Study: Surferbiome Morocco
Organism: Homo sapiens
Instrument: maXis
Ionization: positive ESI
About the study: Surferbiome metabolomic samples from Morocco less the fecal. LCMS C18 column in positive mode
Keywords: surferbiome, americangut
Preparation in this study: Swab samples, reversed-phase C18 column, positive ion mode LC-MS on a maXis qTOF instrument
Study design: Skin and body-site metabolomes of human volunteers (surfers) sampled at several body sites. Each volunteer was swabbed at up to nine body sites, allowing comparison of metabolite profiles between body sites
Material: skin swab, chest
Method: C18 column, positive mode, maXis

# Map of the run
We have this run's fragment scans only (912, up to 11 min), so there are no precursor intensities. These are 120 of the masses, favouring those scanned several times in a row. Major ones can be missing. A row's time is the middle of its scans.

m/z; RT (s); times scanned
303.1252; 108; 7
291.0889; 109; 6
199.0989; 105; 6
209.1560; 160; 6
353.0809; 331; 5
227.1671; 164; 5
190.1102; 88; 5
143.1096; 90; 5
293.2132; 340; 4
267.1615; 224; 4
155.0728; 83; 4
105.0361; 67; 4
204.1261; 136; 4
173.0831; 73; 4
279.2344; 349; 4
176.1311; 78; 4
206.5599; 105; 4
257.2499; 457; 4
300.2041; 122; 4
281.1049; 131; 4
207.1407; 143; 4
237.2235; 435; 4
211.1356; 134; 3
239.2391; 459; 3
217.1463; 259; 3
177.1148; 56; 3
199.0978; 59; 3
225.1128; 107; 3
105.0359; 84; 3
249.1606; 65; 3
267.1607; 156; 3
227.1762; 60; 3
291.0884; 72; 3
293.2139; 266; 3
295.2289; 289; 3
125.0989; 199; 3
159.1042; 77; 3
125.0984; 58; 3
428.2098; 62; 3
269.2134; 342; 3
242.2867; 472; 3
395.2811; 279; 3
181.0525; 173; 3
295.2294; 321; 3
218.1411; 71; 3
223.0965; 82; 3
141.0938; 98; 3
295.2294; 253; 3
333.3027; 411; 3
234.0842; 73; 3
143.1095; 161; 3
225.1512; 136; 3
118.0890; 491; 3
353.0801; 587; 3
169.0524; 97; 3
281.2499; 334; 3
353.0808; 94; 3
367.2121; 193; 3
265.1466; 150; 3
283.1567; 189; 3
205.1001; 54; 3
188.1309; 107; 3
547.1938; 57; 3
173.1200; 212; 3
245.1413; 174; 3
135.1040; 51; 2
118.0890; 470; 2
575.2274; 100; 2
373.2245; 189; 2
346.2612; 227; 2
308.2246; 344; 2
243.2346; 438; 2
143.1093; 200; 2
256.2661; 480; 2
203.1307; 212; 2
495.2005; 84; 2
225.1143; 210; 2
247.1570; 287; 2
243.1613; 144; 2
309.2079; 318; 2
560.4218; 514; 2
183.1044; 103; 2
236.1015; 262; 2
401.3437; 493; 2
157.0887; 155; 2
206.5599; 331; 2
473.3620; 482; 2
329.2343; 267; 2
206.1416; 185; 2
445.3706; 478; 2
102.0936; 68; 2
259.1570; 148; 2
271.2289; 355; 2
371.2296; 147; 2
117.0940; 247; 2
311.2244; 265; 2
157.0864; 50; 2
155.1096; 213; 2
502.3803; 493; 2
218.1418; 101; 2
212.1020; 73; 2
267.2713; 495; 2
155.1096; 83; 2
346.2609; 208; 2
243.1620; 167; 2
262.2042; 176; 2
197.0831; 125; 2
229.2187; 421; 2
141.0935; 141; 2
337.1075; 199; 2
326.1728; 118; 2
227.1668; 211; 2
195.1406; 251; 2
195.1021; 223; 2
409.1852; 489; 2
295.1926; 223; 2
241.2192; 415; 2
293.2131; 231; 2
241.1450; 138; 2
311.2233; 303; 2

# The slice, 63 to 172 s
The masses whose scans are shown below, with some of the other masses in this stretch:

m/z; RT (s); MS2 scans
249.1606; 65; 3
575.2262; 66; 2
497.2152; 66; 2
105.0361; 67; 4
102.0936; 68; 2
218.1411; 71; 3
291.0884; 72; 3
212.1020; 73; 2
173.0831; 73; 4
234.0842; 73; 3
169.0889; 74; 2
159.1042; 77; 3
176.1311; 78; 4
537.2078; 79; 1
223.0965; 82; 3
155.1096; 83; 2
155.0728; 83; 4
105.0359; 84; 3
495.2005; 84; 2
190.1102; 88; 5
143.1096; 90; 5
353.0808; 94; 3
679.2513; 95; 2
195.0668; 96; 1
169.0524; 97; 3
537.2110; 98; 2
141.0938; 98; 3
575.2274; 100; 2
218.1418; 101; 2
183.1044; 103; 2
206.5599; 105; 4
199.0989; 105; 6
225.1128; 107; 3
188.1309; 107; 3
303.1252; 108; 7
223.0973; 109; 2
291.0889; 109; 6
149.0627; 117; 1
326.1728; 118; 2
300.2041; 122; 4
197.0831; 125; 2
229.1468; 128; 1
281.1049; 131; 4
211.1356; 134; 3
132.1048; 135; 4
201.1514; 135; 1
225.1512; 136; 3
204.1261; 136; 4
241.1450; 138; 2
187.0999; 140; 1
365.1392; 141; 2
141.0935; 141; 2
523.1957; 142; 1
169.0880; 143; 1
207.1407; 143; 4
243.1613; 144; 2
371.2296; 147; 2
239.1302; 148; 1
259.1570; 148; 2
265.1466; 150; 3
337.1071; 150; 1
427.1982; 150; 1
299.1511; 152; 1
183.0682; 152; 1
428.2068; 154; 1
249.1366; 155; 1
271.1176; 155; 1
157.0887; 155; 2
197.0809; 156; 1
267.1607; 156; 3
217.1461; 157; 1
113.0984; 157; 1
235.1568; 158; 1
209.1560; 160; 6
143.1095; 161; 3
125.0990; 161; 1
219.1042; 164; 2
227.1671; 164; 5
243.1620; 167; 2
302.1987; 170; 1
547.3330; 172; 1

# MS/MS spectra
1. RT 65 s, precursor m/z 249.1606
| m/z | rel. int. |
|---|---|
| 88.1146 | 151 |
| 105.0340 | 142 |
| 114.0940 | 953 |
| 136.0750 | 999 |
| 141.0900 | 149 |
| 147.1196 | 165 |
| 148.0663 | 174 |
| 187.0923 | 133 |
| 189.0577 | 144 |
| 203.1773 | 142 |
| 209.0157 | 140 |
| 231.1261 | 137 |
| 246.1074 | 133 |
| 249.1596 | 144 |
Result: Ion formula probably C12H22N2NaO2+. Another ion of the same compound would help confirm this.
Peaks:
  105.0340 C7H5O+
  114.0940 C6H12NO+
  136.0750 C6H11NNaO+
  141.0900 C6H14NaO2+
  147.1196 C11H15+
  249.1596 C12H22N2NaO2+ precursor

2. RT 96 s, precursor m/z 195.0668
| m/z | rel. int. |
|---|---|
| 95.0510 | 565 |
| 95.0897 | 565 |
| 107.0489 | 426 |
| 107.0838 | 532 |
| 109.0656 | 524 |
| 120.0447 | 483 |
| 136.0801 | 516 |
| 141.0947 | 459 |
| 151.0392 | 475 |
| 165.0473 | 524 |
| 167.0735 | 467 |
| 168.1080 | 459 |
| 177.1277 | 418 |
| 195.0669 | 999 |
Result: Losses from the precursor: CO to 167.0735, C3H2O3 to 109.0656. No confident formula. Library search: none.

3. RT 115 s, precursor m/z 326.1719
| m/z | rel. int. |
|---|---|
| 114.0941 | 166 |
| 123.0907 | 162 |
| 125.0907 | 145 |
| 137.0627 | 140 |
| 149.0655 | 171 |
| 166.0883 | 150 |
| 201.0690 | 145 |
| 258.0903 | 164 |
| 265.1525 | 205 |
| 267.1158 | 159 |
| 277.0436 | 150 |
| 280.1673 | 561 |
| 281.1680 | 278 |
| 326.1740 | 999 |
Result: Losses from the precursor: CH2O2 to 280.1673, C8H13NO5 to 123.0907. No confident formula. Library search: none.

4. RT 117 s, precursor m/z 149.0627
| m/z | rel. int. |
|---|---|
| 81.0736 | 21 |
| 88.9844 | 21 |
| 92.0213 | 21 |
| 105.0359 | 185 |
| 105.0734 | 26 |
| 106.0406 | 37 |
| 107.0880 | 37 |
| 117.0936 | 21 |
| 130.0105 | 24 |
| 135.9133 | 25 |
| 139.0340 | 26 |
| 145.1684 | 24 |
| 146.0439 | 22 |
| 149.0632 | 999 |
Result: Losses from the precursor: CO2 to 105.0734. No confident formula. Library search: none.

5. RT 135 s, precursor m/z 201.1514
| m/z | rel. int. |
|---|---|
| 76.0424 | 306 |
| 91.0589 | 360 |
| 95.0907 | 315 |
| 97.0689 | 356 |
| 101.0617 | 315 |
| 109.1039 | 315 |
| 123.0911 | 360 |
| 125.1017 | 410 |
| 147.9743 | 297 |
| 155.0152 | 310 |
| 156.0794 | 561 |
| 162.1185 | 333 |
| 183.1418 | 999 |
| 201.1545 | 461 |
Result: Ion formula probably C11H21O3+. A better scan would help confirm this. Some main peaks are unassigned, so the spectrum may be mixed.

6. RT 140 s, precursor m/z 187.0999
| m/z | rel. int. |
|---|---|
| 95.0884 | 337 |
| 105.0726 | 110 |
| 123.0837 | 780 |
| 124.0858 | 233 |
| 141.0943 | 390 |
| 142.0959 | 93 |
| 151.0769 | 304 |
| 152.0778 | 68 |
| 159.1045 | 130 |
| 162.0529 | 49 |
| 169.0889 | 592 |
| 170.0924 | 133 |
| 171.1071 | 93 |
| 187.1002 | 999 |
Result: Composition C9H15O4+; not identified further. A better scan would help confirm this.

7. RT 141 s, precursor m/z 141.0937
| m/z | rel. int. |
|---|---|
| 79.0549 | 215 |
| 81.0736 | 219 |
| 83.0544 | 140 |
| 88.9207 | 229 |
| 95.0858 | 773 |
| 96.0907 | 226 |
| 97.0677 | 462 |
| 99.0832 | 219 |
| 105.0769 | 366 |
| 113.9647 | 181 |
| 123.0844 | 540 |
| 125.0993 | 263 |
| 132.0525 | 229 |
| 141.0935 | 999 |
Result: Losses from the precursor: H2O to 123.0844, C2H2O to 99.0832. No confident formula. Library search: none.

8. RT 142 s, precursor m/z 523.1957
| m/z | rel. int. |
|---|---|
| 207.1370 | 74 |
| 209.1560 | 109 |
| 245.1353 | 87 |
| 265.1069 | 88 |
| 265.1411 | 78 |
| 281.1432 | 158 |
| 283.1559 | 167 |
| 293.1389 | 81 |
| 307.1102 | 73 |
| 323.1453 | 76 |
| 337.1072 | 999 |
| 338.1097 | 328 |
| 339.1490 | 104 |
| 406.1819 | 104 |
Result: Ranked ion formulas (unconfirmed): C24H31N2O11+, score 0.08. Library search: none.

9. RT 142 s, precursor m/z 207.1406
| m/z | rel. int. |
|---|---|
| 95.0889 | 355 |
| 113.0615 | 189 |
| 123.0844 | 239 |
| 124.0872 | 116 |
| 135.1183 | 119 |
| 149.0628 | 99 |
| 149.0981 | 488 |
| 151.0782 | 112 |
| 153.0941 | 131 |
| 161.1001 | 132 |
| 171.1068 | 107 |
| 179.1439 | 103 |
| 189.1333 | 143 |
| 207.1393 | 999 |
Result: Ion formula probably C13H19O2+.

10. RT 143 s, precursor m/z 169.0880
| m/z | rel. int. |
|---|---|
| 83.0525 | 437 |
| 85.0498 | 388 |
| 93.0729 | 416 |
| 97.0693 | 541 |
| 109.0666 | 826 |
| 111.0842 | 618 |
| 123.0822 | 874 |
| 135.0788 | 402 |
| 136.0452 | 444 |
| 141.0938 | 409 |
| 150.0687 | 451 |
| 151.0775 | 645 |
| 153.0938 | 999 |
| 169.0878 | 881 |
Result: Ion formula probably C9H13O3+.

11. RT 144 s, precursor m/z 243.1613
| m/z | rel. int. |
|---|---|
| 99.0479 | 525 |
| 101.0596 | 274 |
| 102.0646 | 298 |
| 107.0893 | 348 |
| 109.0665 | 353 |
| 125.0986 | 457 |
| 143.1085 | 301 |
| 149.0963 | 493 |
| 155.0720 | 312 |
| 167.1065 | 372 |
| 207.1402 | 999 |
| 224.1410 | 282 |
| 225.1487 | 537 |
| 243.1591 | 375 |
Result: Ion formula probably C13H23O4+.

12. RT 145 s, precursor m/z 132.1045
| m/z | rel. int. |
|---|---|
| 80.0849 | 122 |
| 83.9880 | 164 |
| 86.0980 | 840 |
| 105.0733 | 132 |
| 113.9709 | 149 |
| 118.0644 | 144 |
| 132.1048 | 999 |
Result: Losses from the precursor: CH2O2 to 86.0980. Small ions: 86.0980 C5H12N+. Commonly read as 86.0980 (leucine or isoleucine immonium), though other structures fit. No confident formula. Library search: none.

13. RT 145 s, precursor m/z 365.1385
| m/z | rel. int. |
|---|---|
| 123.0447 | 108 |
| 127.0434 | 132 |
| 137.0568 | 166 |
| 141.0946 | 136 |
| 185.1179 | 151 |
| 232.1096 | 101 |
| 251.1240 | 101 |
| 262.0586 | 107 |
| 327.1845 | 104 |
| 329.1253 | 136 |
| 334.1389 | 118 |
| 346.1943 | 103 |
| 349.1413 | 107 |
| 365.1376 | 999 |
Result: Ion formula probably C20H22NaO5+. Another ion of the same compound would help confirm this.

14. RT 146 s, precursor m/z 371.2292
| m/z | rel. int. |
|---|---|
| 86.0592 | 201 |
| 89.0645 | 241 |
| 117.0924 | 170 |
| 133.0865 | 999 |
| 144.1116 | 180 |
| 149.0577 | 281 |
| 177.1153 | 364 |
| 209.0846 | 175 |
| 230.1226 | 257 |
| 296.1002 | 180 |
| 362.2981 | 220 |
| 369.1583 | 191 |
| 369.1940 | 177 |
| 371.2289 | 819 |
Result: Ion formula probably C16H35O9+. A better scan would help confirm this. Some main peaks are unassigned, so the spectrum may be mixed.

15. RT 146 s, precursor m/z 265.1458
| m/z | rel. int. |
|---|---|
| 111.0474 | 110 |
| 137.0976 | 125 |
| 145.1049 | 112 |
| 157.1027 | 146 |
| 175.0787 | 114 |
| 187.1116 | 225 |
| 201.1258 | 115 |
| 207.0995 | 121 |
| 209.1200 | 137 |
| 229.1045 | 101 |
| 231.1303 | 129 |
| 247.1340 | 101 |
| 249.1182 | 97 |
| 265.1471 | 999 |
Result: Likely formula C15H20O4 ([M+H]+, ion C15H21O4+).

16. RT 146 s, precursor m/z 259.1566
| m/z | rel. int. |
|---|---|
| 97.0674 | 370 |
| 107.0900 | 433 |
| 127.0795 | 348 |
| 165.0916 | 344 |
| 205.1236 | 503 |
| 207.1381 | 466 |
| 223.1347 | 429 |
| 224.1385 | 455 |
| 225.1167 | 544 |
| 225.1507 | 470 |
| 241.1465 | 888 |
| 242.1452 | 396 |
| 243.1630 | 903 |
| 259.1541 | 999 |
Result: Losses from the precursor: H2O to 241.1465, 2 H2O to 223.1347, 3 H2O to 205.1236. Ranked ion formulas (unconfirmed): C14H19N4O+, score 0.14. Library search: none.

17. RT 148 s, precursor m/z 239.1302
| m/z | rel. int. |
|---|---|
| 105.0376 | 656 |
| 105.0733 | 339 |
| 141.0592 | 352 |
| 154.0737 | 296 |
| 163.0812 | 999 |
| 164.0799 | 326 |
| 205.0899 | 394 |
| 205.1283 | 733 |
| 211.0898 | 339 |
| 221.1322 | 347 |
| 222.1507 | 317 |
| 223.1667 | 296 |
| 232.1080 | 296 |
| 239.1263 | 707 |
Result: No confident formula. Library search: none.

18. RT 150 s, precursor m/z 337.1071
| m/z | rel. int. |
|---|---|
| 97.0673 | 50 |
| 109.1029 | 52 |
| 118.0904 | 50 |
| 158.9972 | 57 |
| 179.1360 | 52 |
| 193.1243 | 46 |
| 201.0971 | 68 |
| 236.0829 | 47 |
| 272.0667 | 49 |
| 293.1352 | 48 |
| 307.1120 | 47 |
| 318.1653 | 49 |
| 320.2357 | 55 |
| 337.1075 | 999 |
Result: Composition C18H18NaO5+; not identified further. Another ion of the same compound would help confirm this.

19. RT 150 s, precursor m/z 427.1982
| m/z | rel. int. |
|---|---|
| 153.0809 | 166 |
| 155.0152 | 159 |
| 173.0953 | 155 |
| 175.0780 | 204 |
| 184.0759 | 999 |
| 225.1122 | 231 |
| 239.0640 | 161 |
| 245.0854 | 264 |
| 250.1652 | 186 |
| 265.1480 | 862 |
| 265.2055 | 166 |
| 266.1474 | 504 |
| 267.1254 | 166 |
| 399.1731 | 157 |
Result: Losses from the precursor: C6H10O5 to 265.1480. No confident formula. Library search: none.

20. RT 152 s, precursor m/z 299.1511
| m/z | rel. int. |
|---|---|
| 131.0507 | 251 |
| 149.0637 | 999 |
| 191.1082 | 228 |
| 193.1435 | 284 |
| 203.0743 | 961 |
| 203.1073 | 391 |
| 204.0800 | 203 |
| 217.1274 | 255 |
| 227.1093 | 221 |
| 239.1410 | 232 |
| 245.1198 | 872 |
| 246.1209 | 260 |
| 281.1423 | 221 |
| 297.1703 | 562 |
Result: Losses from the precursor: H2O to 281.1423, 3 H2O to 245.1198. No confident formula. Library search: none.

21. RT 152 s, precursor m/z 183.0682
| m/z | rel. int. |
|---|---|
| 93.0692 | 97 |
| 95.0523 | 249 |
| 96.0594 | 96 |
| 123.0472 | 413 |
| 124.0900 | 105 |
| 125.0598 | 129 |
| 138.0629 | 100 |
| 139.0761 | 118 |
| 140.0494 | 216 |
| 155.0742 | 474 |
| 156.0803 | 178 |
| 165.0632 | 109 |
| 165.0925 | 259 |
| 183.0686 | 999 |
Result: Ion formula probably C9H11O4+.

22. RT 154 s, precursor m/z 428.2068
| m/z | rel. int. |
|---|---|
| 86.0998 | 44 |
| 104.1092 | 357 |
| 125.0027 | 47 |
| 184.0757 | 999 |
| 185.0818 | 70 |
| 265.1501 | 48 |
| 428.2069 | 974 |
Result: Probably LPC 9:1;O2, C17H34NO9P, as [M+H]+.
Peaks:
  104.1092 C5H14NO+
  428.2069 C17H35NO9P+ precursor

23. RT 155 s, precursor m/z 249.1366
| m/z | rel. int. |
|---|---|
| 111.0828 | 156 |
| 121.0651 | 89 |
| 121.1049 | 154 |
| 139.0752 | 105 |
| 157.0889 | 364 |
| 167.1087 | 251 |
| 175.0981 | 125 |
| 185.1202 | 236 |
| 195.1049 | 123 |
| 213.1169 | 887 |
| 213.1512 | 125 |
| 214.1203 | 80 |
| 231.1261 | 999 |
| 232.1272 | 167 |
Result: A weak lead: MG 8:1;O2, C11H20O6, [M+H]+.
Peaks:
  111.0828 C7H11O+
  121.0651 C8H9O+
  139.0752 C8H11O2+
  157.0889 C8H13O3+ (C3H8O3 lost)
  167.1087 C10H15O2+
  175.0981 C8H15O4+ (C3H6O2 lost)
  185.1202 C10H17O3+ (CH2O2 + H2O lost)
  195.1049 C11H15O3+ (3 H2O lost)
  231.1261 C11H19O5+ (H2O lost)

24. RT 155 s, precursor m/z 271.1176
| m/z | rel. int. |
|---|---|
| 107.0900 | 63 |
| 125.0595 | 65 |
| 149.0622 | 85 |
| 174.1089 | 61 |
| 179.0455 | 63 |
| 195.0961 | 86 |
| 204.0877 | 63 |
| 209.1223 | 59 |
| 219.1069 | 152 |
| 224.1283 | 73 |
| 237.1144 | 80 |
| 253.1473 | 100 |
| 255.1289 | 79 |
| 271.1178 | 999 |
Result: Comes out with scan 23, and the two masses fit one molecule, C11H20O6, as [M+H]+ there and [M+Na]+ here. The ion is then C11H20NaO6+.

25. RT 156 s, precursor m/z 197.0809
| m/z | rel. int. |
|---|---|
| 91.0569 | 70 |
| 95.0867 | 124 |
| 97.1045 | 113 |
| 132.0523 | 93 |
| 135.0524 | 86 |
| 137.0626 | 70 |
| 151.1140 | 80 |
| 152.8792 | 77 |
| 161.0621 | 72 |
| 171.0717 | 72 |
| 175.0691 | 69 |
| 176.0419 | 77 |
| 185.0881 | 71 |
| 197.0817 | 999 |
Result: Ion formula probably C10H13O4+. A better scan would help confirm this.

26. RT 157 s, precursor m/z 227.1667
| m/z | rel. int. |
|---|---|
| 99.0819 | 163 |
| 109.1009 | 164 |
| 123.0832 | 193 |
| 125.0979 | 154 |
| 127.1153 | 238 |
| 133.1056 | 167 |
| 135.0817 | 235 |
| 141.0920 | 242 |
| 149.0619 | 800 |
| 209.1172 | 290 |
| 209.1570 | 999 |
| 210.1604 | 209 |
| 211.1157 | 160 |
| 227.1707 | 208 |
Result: Ion formula probably C13H23O3+.

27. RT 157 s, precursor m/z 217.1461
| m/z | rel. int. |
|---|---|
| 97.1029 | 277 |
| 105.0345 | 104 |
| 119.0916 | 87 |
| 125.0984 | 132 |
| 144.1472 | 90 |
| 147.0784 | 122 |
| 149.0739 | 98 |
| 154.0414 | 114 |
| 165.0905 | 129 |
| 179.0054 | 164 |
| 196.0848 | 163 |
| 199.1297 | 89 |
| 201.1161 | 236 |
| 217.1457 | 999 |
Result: Small ions: 97.1029 C7H13+. No confident formula. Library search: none.

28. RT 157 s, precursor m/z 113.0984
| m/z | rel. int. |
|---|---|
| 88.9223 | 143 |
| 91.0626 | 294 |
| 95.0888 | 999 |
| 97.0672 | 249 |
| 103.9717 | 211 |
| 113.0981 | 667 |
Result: Losses from the precursor: H2O to 95.0888. Small ions: 97.0672 C6H9O+. No confident formula. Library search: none.

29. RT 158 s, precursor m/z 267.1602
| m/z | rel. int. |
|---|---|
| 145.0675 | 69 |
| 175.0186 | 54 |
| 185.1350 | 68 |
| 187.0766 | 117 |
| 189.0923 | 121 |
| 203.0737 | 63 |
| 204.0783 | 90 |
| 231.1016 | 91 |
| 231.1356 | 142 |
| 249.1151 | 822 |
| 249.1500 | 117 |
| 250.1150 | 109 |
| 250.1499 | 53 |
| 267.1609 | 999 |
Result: Likely formula C15H22O4 ([M+H]+, ion C15H23O4+).

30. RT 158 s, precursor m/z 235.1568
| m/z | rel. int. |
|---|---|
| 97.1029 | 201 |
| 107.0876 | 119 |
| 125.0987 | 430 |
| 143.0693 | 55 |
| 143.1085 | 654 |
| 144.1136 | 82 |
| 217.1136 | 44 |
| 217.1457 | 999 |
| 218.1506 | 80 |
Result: A weak lead: MG 8:0;O, C11H22O5, [M+H]+.
Peaks:
  97.1029 C7H13+
  107.0876 C8H11+
  125.0987 C8H13O+
  143.1085 C8H15O2+ (C3H8O3 lost)
  217.1457 C11H21O4+ (H2O lost)

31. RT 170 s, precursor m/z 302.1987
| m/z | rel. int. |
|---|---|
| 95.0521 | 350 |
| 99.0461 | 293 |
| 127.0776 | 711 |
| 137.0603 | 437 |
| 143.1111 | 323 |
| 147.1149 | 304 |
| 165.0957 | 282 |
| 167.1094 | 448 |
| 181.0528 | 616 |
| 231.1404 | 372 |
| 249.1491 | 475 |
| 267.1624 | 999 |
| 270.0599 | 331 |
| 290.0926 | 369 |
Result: Ion formula probably C15H28NO5+.

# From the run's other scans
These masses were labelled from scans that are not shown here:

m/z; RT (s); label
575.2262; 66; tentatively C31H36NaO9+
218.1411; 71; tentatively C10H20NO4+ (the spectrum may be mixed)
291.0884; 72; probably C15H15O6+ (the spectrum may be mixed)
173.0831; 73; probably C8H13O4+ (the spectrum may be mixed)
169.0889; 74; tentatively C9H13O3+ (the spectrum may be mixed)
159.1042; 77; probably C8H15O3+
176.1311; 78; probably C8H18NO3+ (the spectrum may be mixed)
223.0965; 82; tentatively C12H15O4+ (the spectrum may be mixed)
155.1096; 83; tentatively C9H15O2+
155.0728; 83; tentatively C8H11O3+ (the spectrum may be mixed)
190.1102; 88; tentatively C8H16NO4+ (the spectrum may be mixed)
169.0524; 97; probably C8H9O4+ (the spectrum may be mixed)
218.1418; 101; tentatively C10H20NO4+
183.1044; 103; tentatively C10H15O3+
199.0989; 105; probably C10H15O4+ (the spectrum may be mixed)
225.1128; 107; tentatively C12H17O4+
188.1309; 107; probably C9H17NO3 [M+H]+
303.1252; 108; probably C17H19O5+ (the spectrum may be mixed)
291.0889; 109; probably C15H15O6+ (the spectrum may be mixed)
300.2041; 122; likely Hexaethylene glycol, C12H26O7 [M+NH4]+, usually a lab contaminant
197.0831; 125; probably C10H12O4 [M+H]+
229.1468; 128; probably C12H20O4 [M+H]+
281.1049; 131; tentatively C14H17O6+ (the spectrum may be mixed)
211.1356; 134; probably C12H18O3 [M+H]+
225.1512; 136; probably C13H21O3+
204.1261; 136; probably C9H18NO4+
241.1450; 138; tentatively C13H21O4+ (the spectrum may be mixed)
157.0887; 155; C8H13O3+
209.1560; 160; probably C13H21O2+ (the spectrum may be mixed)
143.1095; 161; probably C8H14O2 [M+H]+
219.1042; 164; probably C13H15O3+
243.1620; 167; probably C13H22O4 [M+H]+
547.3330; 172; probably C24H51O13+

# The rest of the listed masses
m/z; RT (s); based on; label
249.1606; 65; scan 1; tentatively C12H22N2NaO2+
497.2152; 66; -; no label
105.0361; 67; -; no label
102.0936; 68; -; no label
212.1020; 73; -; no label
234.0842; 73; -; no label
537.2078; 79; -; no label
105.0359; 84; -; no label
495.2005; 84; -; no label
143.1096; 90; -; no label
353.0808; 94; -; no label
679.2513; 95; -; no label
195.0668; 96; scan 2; no label
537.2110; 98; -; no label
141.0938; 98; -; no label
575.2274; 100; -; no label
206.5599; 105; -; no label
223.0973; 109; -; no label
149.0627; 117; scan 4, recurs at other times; no label (perhaps background, or a peak's tail)
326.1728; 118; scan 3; no label
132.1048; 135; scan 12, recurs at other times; no label (perhaps background, or a peak's tail)
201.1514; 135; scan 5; tentatively C11H21O3+ (the spectrum may be mixed)
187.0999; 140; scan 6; probably C9H15O4+
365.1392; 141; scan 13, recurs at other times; tentatively C20H22NaO5+ (perhaps background, or a peak's tail)
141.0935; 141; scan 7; no label
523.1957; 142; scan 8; no label
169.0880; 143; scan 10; tentatively C9H13O3+
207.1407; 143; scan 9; tentatively C13H19O2+
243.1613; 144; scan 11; tentatively C13H23O4+
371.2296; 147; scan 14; tentatively C16H35O9+ (the spectrum may be mixed)
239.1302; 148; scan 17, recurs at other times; no label (perhaps background, or a peak's tail)
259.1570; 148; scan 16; no label
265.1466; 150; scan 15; probably C15H20O4 [M+H]+
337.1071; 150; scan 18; probably C18H18NaO5+
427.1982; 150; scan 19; no label
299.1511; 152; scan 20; no label
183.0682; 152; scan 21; tentatively C9H11O4+
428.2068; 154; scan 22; likely LPC 9:1;O2, C17H34NO9P [M+H]+
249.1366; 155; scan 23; tentatively MG 8:1;O2, C11H20O6 [M+H]+
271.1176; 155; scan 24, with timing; probably [M+Na]+ of the molecule that gives 249.1366 (tentatively MG 8:1;O2)
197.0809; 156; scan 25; tentatively C10H13O4+
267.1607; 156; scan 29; probably C15H22O4 [M+H]+
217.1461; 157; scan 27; no label
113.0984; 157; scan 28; no label
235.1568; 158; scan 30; tentatively MG 8:0;O, C11H22O5 [M+H]+
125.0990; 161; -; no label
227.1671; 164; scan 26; tentatively C13H23O3+
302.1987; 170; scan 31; tentatively C15H28NO5+

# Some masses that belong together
- At 155 s, 2 masses probably come from one molecule, tentatively MG 8:1;O2 (C11H20O6): 249.1366 [M+H]+ and 271.1176 [M+Na]+.